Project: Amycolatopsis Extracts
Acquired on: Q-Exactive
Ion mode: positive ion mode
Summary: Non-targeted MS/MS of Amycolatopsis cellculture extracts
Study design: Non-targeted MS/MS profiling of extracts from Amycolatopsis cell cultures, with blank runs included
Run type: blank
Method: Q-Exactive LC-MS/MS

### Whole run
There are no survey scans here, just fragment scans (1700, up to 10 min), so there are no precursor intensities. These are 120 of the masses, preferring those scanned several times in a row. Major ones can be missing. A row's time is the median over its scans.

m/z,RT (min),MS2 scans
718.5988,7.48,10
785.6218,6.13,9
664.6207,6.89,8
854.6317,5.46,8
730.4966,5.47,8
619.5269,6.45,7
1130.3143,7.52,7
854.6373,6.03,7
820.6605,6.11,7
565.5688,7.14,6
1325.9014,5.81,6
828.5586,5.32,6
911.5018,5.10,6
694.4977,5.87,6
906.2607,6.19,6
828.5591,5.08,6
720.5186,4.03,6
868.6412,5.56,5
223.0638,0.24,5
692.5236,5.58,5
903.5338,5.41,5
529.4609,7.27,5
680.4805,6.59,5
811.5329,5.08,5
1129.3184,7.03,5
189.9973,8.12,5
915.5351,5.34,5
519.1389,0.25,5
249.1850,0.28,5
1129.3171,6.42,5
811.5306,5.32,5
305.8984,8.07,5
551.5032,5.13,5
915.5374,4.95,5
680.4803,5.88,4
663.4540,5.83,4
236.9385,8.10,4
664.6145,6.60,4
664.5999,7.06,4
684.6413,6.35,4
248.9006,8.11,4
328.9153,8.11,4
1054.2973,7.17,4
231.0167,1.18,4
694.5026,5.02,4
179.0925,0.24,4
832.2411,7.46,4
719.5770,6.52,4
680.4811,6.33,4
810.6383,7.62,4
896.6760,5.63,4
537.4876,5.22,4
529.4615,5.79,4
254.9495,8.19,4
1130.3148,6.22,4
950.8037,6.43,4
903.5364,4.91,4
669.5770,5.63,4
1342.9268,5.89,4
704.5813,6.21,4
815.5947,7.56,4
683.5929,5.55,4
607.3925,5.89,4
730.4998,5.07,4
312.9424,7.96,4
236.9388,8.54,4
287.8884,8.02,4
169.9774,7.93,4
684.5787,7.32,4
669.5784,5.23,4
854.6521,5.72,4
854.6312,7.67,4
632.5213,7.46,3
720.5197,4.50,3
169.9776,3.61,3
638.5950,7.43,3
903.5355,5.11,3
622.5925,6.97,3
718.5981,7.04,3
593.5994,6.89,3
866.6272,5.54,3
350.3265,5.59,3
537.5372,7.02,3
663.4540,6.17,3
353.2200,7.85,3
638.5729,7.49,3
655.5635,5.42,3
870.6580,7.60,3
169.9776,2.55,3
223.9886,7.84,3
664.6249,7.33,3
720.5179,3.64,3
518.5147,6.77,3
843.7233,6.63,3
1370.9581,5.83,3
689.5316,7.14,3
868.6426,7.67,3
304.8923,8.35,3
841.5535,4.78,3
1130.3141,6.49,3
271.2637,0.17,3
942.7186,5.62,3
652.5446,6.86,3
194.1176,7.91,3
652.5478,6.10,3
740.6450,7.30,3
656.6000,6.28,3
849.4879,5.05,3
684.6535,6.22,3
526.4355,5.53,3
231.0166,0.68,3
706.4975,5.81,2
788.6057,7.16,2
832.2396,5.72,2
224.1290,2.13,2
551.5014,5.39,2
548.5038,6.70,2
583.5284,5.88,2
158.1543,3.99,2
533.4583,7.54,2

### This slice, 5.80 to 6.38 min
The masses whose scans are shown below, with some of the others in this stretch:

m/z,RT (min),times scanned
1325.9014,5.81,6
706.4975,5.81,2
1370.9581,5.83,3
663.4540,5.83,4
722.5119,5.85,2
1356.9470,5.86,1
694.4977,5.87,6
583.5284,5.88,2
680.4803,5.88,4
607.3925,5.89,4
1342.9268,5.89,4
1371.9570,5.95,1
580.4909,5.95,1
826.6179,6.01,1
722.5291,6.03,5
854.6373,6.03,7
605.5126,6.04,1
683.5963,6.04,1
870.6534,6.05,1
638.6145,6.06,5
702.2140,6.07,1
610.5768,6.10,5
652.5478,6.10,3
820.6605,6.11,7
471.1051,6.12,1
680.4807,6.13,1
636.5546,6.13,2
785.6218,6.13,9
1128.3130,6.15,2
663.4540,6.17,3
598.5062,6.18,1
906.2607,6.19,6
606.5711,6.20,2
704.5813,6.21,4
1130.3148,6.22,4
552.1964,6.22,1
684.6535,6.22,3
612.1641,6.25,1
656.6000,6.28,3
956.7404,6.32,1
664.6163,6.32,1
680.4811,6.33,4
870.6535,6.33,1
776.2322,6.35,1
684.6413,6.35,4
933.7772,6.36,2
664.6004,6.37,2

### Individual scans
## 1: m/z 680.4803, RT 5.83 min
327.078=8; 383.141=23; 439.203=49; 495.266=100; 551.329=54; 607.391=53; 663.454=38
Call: Likely Tris(2,4-di-tert-butylphenyl)phosphate, CC(C)(C)c1ccc(OP(=O)(Oc2ccc(C(C)(C)C)cc2C(C)(C)C)Oc2ccc(C(C)(C)C)cc2C(C)(C)C)c(C(C)(C)C)c1 (C42H63O4P, [M+NH4]+). Estimated probability 0.84. Likely class: Organic phosphoric acids and derivatives.
Possible structures for C42H63O4P [M+NH4]+ (probability): Tris(2,4-di-tert-butylphenyl)phosphate, CC(C)(C)c1ccc(OP(=O)(Oc2ccc(C(C)(C)C)cc2C(C)(C)C)Oc2ccc(C(C)(C)C)cc2C(C)(C)C)c(C(C)(C)C)c1 (84%); none of these (16%)
Annotated peaks: 663.454 C42H64O4P+ loss of NH3; 607.391 C38H56O4P+ loss of C4H11N; 551.329 C34H48O4P+; 495.266 C30H40O4P+; 439.203 C26H32O4P+; 383.141 C22H24O4P+; 327.078 C18H16O4P+

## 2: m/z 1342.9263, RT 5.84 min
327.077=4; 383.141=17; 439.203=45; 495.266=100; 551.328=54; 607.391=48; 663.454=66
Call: Comes out with scan 1, and together they fit one molecule, C42H63O4P, as [M+NH4]+ there and [2M+NH4]+ here. The ion is then C84H130NO8P2+.

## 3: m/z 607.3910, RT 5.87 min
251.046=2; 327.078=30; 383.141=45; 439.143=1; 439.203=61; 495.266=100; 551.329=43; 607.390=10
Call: C38H56O4P+; most likely C38H55O4P as [M+H]+. No structure assigned. Estimated probability 0.86.
Possible structures for C38H55O4P [M+H]+ (probability): CC(C)(C)c1ccc(OP(=O)(Oc2ccc(C(C)(C)C)cc2C(C)(C)C)Oc2ccc(C(C)(C)C)cc2C(C)(C)C)cc1 (in silico) (16%); (2-tert-butylphenyl) bis(2,4-ditert-butylphenyl) phosphate, CC(C)(C)c1ccc(OP(=O)(Oc2ccccc2C(C)(C)C)Oc2ccc(C(C)(C)C)cc2C(C)(C)C)c(C(C)(C)C)c1 (4%); none of these (80%)
Annotated peaks: 607.390 precursor; 551.329 C34H48O4P+ loss of C4H8; 495.266 C30H40O4P+; 439.203 C26H32O4P+; 383.141 C22H24O4P+; 327.078 C18H16O4P+

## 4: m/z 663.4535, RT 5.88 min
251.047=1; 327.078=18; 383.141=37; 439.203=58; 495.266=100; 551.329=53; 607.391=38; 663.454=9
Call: Comes out with scan 1, and the two masses fit one molecule, C42H63O4P, as [M+NH4]+ there and [M+H]+ here. C42H63O4P, seen as [M+H]+. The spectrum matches Tris(2,4-di-tert-butylphenyl)phosphate, CC(C)(C)c1ccc(OP(=O)(Oc2ccc(C(C)(C)C)cc2C(C)(C)C)Oc2ccc(C(C)(C)C)cc2C(C)(C)C)c(C(C)(C)C)c1 (MSI level 2). Compound class: Organic acids and derivatives > Organic phosphoric acids and derivatives.
Annotated peaks: 663.454 precursor; 607.391 C38H56O4P+ loss of C4H8; 551.329 C34H48O4P+; 495.266 C30H40O4P+; 439.203 C26H32O4P+; 383.141 C22H24O4P+

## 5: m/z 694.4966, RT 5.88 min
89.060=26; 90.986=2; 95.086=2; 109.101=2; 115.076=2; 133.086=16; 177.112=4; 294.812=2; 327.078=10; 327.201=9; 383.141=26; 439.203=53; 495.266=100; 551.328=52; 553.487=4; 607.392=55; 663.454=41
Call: Precursor loses CH5N to 663.454. Small ions: 89.060 C4H9O2+. Commonly read as 89.060 (polyethylene glycol unit), though other structures fit.

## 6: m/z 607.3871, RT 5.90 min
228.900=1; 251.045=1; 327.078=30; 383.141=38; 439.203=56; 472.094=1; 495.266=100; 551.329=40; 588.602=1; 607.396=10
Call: C38H56O4P+; most likely C38H55O4P as [M+H]+. No structure assigned. This scan alone may not settle the call. Estimated probability 0.81.
Possible structures for C38H55O4P [M+H]+ (probability): CC(C)(C)c1ccc(OP(=O)(Oc2ccc(C(C)(C)C)cc2C(C)(C)C)Oc2ccc(C(C)(C)C)cc2C(C)(C)C)cc1 (in silico) (13%); (2-tert-butylphenyl) bis(2,4-ditert-butylphenyl) phosphate, CC(C)(C)c1ccc(OP(=O)(Oc2ccccc2C(C)(C)C)Oc2ccc(C(C)(C)C)cc2C(C)(C)C)c(C(C)(C)C)c1 (3%); none of these (84%)
Annotated peaks: 607.396 precursor; 551.329 C34H48O4P+ loss of C4H8; 495.266 C30H40O4P+; 439.203 C26H32O4P+; 383.141 C22H24O4P+; 327.078 C18H16O4P+

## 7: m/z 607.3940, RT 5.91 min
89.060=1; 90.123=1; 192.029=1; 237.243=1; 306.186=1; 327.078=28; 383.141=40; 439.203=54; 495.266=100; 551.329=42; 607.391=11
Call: C38H56O4P+; most likely C38H55O4P as [M+H]+. No structure assigned. Estimated probability 0.86.
Possible structures for C38H55O4P [M+H]+ (probability): CC(C)(C)c1ccc(OP(=O)(Oc2ccc(C(C)(C)C)cc2C(C)(C)C)Oc2ccc(C(C)(C)C)cc2C(C)(C)C)cc1 (in silico) (16%); (2-tert-butylphenyl) bis(2,4-ditert-butylphenyl) phosphate, CC(C)(C)c1ccc(OP(=O)(Oc2ccccc2C(C)(C)C)Oc2ccc(C(C)(C)C)cc2C(C)(C)C)c(C(C)(C)C)c1 (4%); none of these (80%)
Annotated peaks: 607.391 precursor; 551.329 C34H48O4P+ loss of C4H8; 495.266 C30H40O4P+; 439.203 C26H32O4P+; 383.141 C22H24O4P+; 327.078 C18H16O4P+

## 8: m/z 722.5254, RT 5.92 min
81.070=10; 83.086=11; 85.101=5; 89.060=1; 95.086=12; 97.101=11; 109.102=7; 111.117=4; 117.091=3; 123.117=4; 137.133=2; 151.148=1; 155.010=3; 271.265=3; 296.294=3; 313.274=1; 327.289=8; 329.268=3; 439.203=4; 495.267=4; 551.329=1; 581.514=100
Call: Small ions: 109.102 C8H13+, 97.101 C7H13+, 95.086 C7H11+, 83.086 C6H11+, 81.070 C6H9+.

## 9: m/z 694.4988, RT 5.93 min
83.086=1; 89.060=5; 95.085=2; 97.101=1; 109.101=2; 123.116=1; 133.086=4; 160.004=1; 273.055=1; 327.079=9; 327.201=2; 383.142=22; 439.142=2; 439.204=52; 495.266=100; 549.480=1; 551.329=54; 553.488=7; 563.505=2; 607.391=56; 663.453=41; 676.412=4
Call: Ion formula probably C36H73NO9P+. This scan alone may not settle the call. Much of the strong signal is not assigned to this ion.

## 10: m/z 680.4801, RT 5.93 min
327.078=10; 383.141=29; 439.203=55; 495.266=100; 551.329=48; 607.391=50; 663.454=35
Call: Likely Tris(2,4-di-tert-butylphenyl)phosphate, CC(C)(C)c1ccc(OP(=O)(Oc2ccc(C(C)(C)C)cc2C(C)(C)C)Oc2ccc(C(C)(C)C)cc2C(C)(C)C)c(C(C)(C)C)c1 (C42H63O4P, [M+NH4]+). Estimated probability 0.84. Likely class: Organic phosphoric acids and derivatives.
Possible structures for C42H63O4P [M+NH4]+ (probability): Tris(2,4-di-tert-butylphenyl)phosphate, CC(C)(C)c1ccc(OP(=O)(Oc2ccc(C(C)(C)C)cc2C(C)(C)C)Oc2ccc(C(C)(C)C)cc2C(C)(C)C)c(C(C)(C)C)c1 (84%); none of these (16%)
Annotated peaks: 663.454 C42H64O4P+ loss of NH3; 607.391 C38H56O4P+ loss of C4H11N; 551.329 C34H48O4P+; 495.266 C30H40O4P+; 439.203 C26H32O4P+; 383.141 C22H24O4P+; 327.078 C18H16O4P+

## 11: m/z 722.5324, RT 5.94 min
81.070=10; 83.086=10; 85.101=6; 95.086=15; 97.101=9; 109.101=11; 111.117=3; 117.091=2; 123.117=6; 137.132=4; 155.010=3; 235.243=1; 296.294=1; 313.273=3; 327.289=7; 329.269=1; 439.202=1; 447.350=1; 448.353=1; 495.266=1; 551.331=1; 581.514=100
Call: Ion formula probably C38H77NO9P+. Estimated probability 0.65.
Annotated peaks: 581.514 C36H69O5+; 327.289 C20H39O3+; 137.132 C10H17+; 123.117 C9H15+; 109.101 C8H13+; 97.101 C7H13+; 95.086 C7H11+; 85.101 C6H13+; 83.086 C6H11+; 81.070 C6H9+

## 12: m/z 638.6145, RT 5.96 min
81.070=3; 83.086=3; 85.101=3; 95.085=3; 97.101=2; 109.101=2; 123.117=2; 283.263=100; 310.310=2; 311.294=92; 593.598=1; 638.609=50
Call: Composition C40H80NO4+; not identified further. Estimated probability 0.95.
Annotated peaks: 638.609 precursor; 311.294 C20H39O2+; 283.263 C18H35O2+

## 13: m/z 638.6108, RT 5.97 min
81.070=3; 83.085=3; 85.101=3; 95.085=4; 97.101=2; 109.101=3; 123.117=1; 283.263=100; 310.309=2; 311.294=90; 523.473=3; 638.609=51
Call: Composition C40H80NO4+; not identified further. Estimated probability 0.95.
Annotated peaks: 638.609 precursor; 311.294 C20H39O2+; 283.263 C18H35O2+

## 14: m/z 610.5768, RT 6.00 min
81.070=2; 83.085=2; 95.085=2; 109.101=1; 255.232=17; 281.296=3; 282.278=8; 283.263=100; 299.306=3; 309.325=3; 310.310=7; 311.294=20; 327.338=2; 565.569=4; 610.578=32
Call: Composition C38H76NO4+; not identified further. Estimated probability 0.95.
Possible structures for C38H76NO4 [M]+ (probability): bis(2-hexadecanoyloxyethyl)-dimethylazanium, CCCCCCCCCCCCCCCC(=O)OCC[N+](C)(C)CCOC(=O)CCCCCCCCCCCCCCC (18%); none of these (82%)
Annotated peaks: 610.578 precursor; 311.294 C20H39O2+; 310.310 C20H40NO+; 283.263 C18H35O2+; 282.278 C18H36NO+; 255.232 C16H31O2+

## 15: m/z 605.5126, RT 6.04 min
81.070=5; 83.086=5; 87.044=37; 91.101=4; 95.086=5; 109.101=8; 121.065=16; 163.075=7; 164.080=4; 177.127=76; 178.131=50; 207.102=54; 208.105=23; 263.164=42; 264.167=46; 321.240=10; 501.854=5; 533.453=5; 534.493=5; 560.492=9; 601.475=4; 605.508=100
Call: Ion formula probably C36H70NaO5+. This ion alone may not settle the call.

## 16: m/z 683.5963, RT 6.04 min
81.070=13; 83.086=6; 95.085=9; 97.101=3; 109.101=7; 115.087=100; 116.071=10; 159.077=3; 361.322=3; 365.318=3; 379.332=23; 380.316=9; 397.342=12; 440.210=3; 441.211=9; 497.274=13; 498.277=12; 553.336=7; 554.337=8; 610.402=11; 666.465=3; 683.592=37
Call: Ion formula probably C40H79N2O6+. Estimated probability 0.81.
Annotated peaks: 683.592 precursor; 397.342 C23H45N2O3+; 380.316 C23H42NO3+; 379.332 C23H43N2O2+; 116.071 C5H10NO2+; 115.087 C5H11N2O+; 109.101 C8H13+; 95.085 C7H11+; 83.086 C6H11+; 81.070 C6H9+

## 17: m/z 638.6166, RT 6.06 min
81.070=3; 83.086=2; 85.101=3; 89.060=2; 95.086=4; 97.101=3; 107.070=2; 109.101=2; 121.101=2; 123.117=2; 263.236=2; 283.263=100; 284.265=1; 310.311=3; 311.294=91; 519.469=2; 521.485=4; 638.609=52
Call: Composition C40H80NO4+; not identified further. Estimated probability 0.95.
Annotated peaks: 638.609 precursor; 311.294 C20H39O2+; 283.263 C18H35O2+

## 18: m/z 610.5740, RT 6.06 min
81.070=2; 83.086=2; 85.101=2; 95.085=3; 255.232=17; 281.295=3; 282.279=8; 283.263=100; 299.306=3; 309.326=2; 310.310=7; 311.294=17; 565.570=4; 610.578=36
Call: Composition C38H76NO4+; not identified further. Estimated probability 0.95.
Possible structures for C38H76NO4 [M]+ (probability): bis(2-hexadecanoyloxyethyl)-dimethylazanium, CCCCCCCCCCCCCCCC(=O)OCC[N+](C)(C)CCOC(=O)CCCCCCCCCCCCCCC (18%); none of these (82%)
Annotated peaks: 610.578 precursor; 311.294 C20H39O2+; 310.310 C20H40NO+; 283.263 C18H35O2+; 282.279 C18H36NO+; 255.232 C16H31O2+

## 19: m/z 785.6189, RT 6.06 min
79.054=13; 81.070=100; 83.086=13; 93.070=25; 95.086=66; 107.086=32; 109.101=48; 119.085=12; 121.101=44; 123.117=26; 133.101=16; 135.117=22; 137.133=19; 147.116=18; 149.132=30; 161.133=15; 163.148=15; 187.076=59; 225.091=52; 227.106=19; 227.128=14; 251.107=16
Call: [M+H]+ of C56H80O2; a weak lead is menaquinone-9, CC(C)=CCCC(C)=CCCC(C)=CCCC(C)=CCCC(C)=CCCC(C)=CCCC(C)=CCCC(C)=CCCC(C)=CCC1=C(C)C(=O)c2ccccc2C1=O or something close to it. Estimated probability 0.51.
Possible structures for C56H80O2 [M+H]+ (probability): menaquinone-9, CC(C)=CCCC(C)=CCCC(C)=CCCC(C)=CCCC(C)=CCCC(C)=CCCC(C)=CCCC(C)=CCCC(C)=CCC1=C(C)C(=O)c2ccccc2C1=O (47%); none of these (53%)
Annotated peaks: 251.107 C17H15O2+; 227.106 C15H15O2+; 225.091 C15H13O2+; 187.076 C12H11O2+; 163.148 C12H19+; 161.133 C12H17+; 149.132 C11H17+; 147.116 C11H15+; 137.133 C10H17+; 135.117 C10H15+; 133.101 C10H13+; 123.117 C9H15+; 121.101 C9H13+; 119.085 C9H11+; 109.101 C8H13+; 107.086 C8H11+; 95.086 C7H11+; 93.070 C7H9+; 83.086 C6H11+; 81.070 C6H9+; 79.054 C6H7+

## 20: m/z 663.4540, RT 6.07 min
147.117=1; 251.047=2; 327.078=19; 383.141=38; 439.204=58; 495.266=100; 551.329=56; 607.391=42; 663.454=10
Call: Level 2: Tris(2,4-di-tert-butylphenyl)phosphate | C42H63O4P | [M+H]+ | CC(C)(C)c1ccc(OP(=O)(Oc2ccc(C(C)(C)C)cc2C(C)(C)C)Oc2ccc(C(C)(C)C)cc2C(C)(C)C)c(C(C)(C)C)c1. Belongs to Organic phosphoric acids and derivatives.
Annotated peaks: 663.454 precursor; 607.391 C38H56O4P+ loss of C4H8; 551.329 C34H48O4P+; 495.266 C30H40O4P+; 439.204 C26H32O4P+; 383.141 C22H24O4P+

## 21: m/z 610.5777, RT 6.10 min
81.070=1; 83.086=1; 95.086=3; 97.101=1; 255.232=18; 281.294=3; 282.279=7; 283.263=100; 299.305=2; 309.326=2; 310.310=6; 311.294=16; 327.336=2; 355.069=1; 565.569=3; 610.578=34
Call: Composition C38H76NO4+; not identified further. Estimated probability 0.95.
Possible structures for C38H76NO4 [M]+ (probability): bis(2-hexadecanoyloxyethyl)-dimethylazanium, CCCCCCCCCCCCCCCC(=O)OCC[N+](C)(C)CCOC(=O)CCCCCCCCCCCCCCC (18%); none of these (82%)
Annotated peaks: 610.578 precursor; 311.294 C20H39O2+; 310.310 C20H40NO+; 283.263 C18H35O2+; 282.279 C18H36NO+; 255.232 C16H31O2+

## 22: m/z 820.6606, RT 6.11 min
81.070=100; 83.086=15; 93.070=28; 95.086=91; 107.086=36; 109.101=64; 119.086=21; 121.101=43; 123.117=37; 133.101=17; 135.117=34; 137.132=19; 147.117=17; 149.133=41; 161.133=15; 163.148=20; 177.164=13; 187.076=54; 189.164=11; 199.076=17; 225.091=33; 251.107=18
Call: Small ions: 163.148 C12H19+, 161.133 C12H17+, 149.133 C11H17+, 147.117 C11H15+, 137.132 C10H17+, 135.117 C10H15+, 133.101 C10H13+, 123.117 C9H15+, 121.101 C9H13+, 119.086 C9H11+, 109.101 C8H13+, 107.086 C8H11+, 95.086 C7H11+, 93.070 C7H9+, 83.086 C6H11+, 81.070 C6H9+.

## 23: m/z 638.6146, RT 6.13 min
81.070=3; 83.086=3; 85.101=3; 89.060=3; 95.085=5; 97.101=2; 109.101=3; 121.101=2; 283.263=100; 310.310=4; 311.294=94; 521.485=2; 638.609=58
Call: Composition C40H80NO4+; not identified further. Estimated probability 0.95.
Annotated peaks: 638.609 precursor; 311.294 C20H39O2+; 283.263 C18H35O2+; 95.085 C7H11+

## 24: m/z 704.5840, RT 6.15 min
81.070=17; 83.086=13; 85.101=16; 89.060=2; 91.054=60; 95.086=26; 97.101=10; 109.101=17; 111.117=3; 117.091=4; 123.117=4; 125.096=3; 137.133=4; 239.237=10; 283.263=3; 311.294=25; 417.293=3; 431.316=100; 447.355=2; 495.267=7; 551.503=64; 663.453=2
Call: C43H78NO6+; most likely C43H74O6 as [M+NH4]+. No structure assigned. Estimated probability 0.97. Likely class: Glycerolipids.
Possible structures for C43H74O6 [M+NH4]+ (probability): CCCCCCCCCCCCCCCC(=O)OCC(COC(=O)CCCCCCCCCCCCCCC)OC(=O)Cc1ccccc1 (29%); CCCCCCCCCCCCCCCC(=O)OCC(COC(=O)Cc1ccccc1)OC(=O)CCCCCCCCCCCCCCC (in silico) (9%); none of these (62%)
Annotated peaks: 551.503 C35H67O4+; 431.316 C27H43O4+; 311.294 C20H39O2+; 239.237 C16H31O+; 123.117 C9H15+; 117.091 C6H13O2+; 109.101 C8H13+; 97.101 C7H13+; 95.086 C7H11+; 91.054 C7H7+; 85.101 C6H13+; 83.086 C6H11+; 81.070 C6H9+

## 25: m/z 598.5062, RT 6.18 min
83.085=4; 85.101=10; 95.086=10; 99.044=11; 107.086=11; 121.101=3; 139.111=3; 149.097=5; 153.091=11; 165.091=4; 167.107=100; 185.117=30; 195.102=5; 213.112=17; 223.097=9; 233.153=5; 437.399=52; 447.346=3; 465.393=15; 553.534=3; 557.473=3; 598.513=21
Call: C35H68NO6+; most likely C35H64O6 as [M+NH4]+. No structure assigned. Estimated probability 0.77.
Annotated peaks: 465.393 C29H53O4+; 437.399 C28H53O3+; 233.153 C15H21O2+; 223.097 C12H15O4+; 213.112 C11H17O4+; 195.102 C11H15O3+; 185.117 C10H17O3+; 167.107 C10H15O2+; 153.091 C9H13O2+; 149.097 C10H13O+; 107.086 C8H11+; 99.044 C5H7O2+; 95.086 C7H11+; 85.101 C6H13+

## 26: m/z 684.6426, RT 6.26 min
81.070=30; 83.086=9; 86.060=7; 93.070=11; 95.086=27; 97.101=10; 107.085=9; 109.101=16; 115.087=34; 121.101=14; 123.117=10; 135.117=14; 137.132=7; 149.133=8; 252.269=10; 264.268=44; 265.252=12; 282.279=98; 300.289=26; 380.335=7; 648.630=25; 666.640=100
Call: Small ions: 149.133 C11H17+, 137.132 C10H17+, 135.117 C10H15+, 123.117 C9H15+, 121.101 C9H13+, 115.087 C5H11N2O+, 109.101 C8H13+, 97.101 C7H13+, 95.086 C7H11+, 93.070 C7H9+, 86.060 C4H8NO+, 83.086 C6H11+, 81.070 C6H9+.

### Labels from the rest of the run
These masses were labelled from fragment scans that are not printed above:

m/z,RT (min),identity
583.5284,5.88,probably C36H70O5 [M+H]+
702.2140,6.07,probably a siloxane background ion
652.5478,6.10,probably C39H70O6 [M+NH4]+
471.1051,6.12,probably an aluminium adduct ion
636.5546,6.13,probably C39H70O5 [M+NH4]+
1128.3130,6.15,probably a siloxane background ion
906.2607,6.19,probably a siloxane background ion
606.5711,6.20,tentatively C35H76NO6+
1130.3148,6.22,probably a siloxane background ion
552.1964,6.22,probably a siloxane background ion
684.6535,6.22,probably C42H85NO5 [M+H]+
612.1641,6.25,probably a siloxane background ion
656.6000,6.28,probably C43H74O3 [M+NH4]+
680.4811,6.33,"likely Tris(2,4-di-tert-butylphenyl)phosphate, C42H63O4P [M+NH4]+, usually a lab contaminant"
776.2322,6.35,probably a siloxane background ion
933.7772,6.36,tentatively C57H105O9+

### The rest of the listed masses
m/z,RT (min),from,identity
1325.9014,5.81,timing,"probably [2M+H]+ of the molecule that gives 663.4540 (putatively Tris(2,4-di-tert-butylphenyl)phosphate), usually a lab contaminant"
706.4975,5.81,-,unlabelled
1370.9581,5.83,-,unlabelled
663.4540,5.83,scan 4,"putatively Tris(2,4-di-tert-butylphenyl)phosphate, C42H63O4P [M+H]+, usually a lab contaminant"
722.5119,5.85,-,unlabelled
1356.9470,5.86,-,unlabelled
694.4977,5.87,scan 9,tentatively C36H73NO9P+ (the spectrum may be mixed)
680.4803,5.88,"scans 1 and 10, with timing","probably [M+NH4]+ of the molecule that gives 663.4540 (putatively Tris(2,4-di-tert-butylphenyl)phosphate), usually a lab contaminant"
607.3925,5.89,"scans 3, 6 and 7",probably C38H55O4P [M+H]+
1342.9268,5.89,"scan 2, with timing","probably [2M+NH4]+ of the molecule that gives 663.4540 (putatively Tris(2,4-di-tert-butylphenyl)phosphate), usually a lab contaminant"
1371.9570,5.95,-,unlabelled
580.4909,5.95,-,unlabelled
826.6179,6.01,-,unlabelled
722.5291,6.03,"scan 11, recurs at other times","tentatively C38H77NO9P+ (perhaps background, or a peak's tail)"
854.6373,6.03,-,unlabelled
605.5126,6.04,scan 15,tentatively C36H70NaO5+
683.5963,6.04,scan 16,tentatively C40H79N2O6+
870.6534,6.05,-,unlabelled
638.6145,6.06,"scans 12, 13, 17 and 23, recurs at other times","C40H80NO4+ (perhaps background, or a peak's tail)"
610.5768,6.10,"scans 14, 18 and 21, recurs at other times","C38H76NO4+ (perhaps background, or a peak's tail)"
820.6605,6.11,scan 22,unlabelled
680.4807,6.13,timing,"probably [M+NH4]+ of the molecule that gives 663.4540 (putatively Tris(2,4-di-tert-butylphenyl)phosphate), usually a lab contaminant"
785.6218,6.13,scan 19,"tentatively menaquinone-9 or an isomer, C56H80O2 [M+H]+"
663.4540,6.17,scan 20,"putatively Tris(2,4-di-tert-butylphenyl)phosphate, C42H63O4P [M+H]+, usually a lab contaminant"
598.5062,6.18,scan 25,probably C35H64O6 [M+NH4]+
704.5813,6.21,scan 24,probably C43H74O6 [M+NH4]+
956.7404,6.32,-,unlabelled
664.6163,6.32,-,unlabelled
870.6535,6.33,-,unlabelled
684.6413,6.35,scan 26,unlabelled
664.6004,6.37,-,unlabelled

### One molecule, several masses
- At 5.83 min, 4 masses probably come from one molecule, putatively Tris(2,4-di-tert-butylphenyl)phosphate (C42H63O4P), usually a lab contaminant: 663.4540 [M+H]+, 680.4803 [M+NH4]+, 1325.9014 [2M+H]+ and 1342.9268 [2M+NH4]+.
- At 6.17 min, 2 masses probably come from one molecule, putatively Tris(2,4-di-tert-butylphenyl)phosphate (C42H63O4P), usually a lab contaminant: 663.4540 [M+H]+ and 680.4807 [M+NH4]+.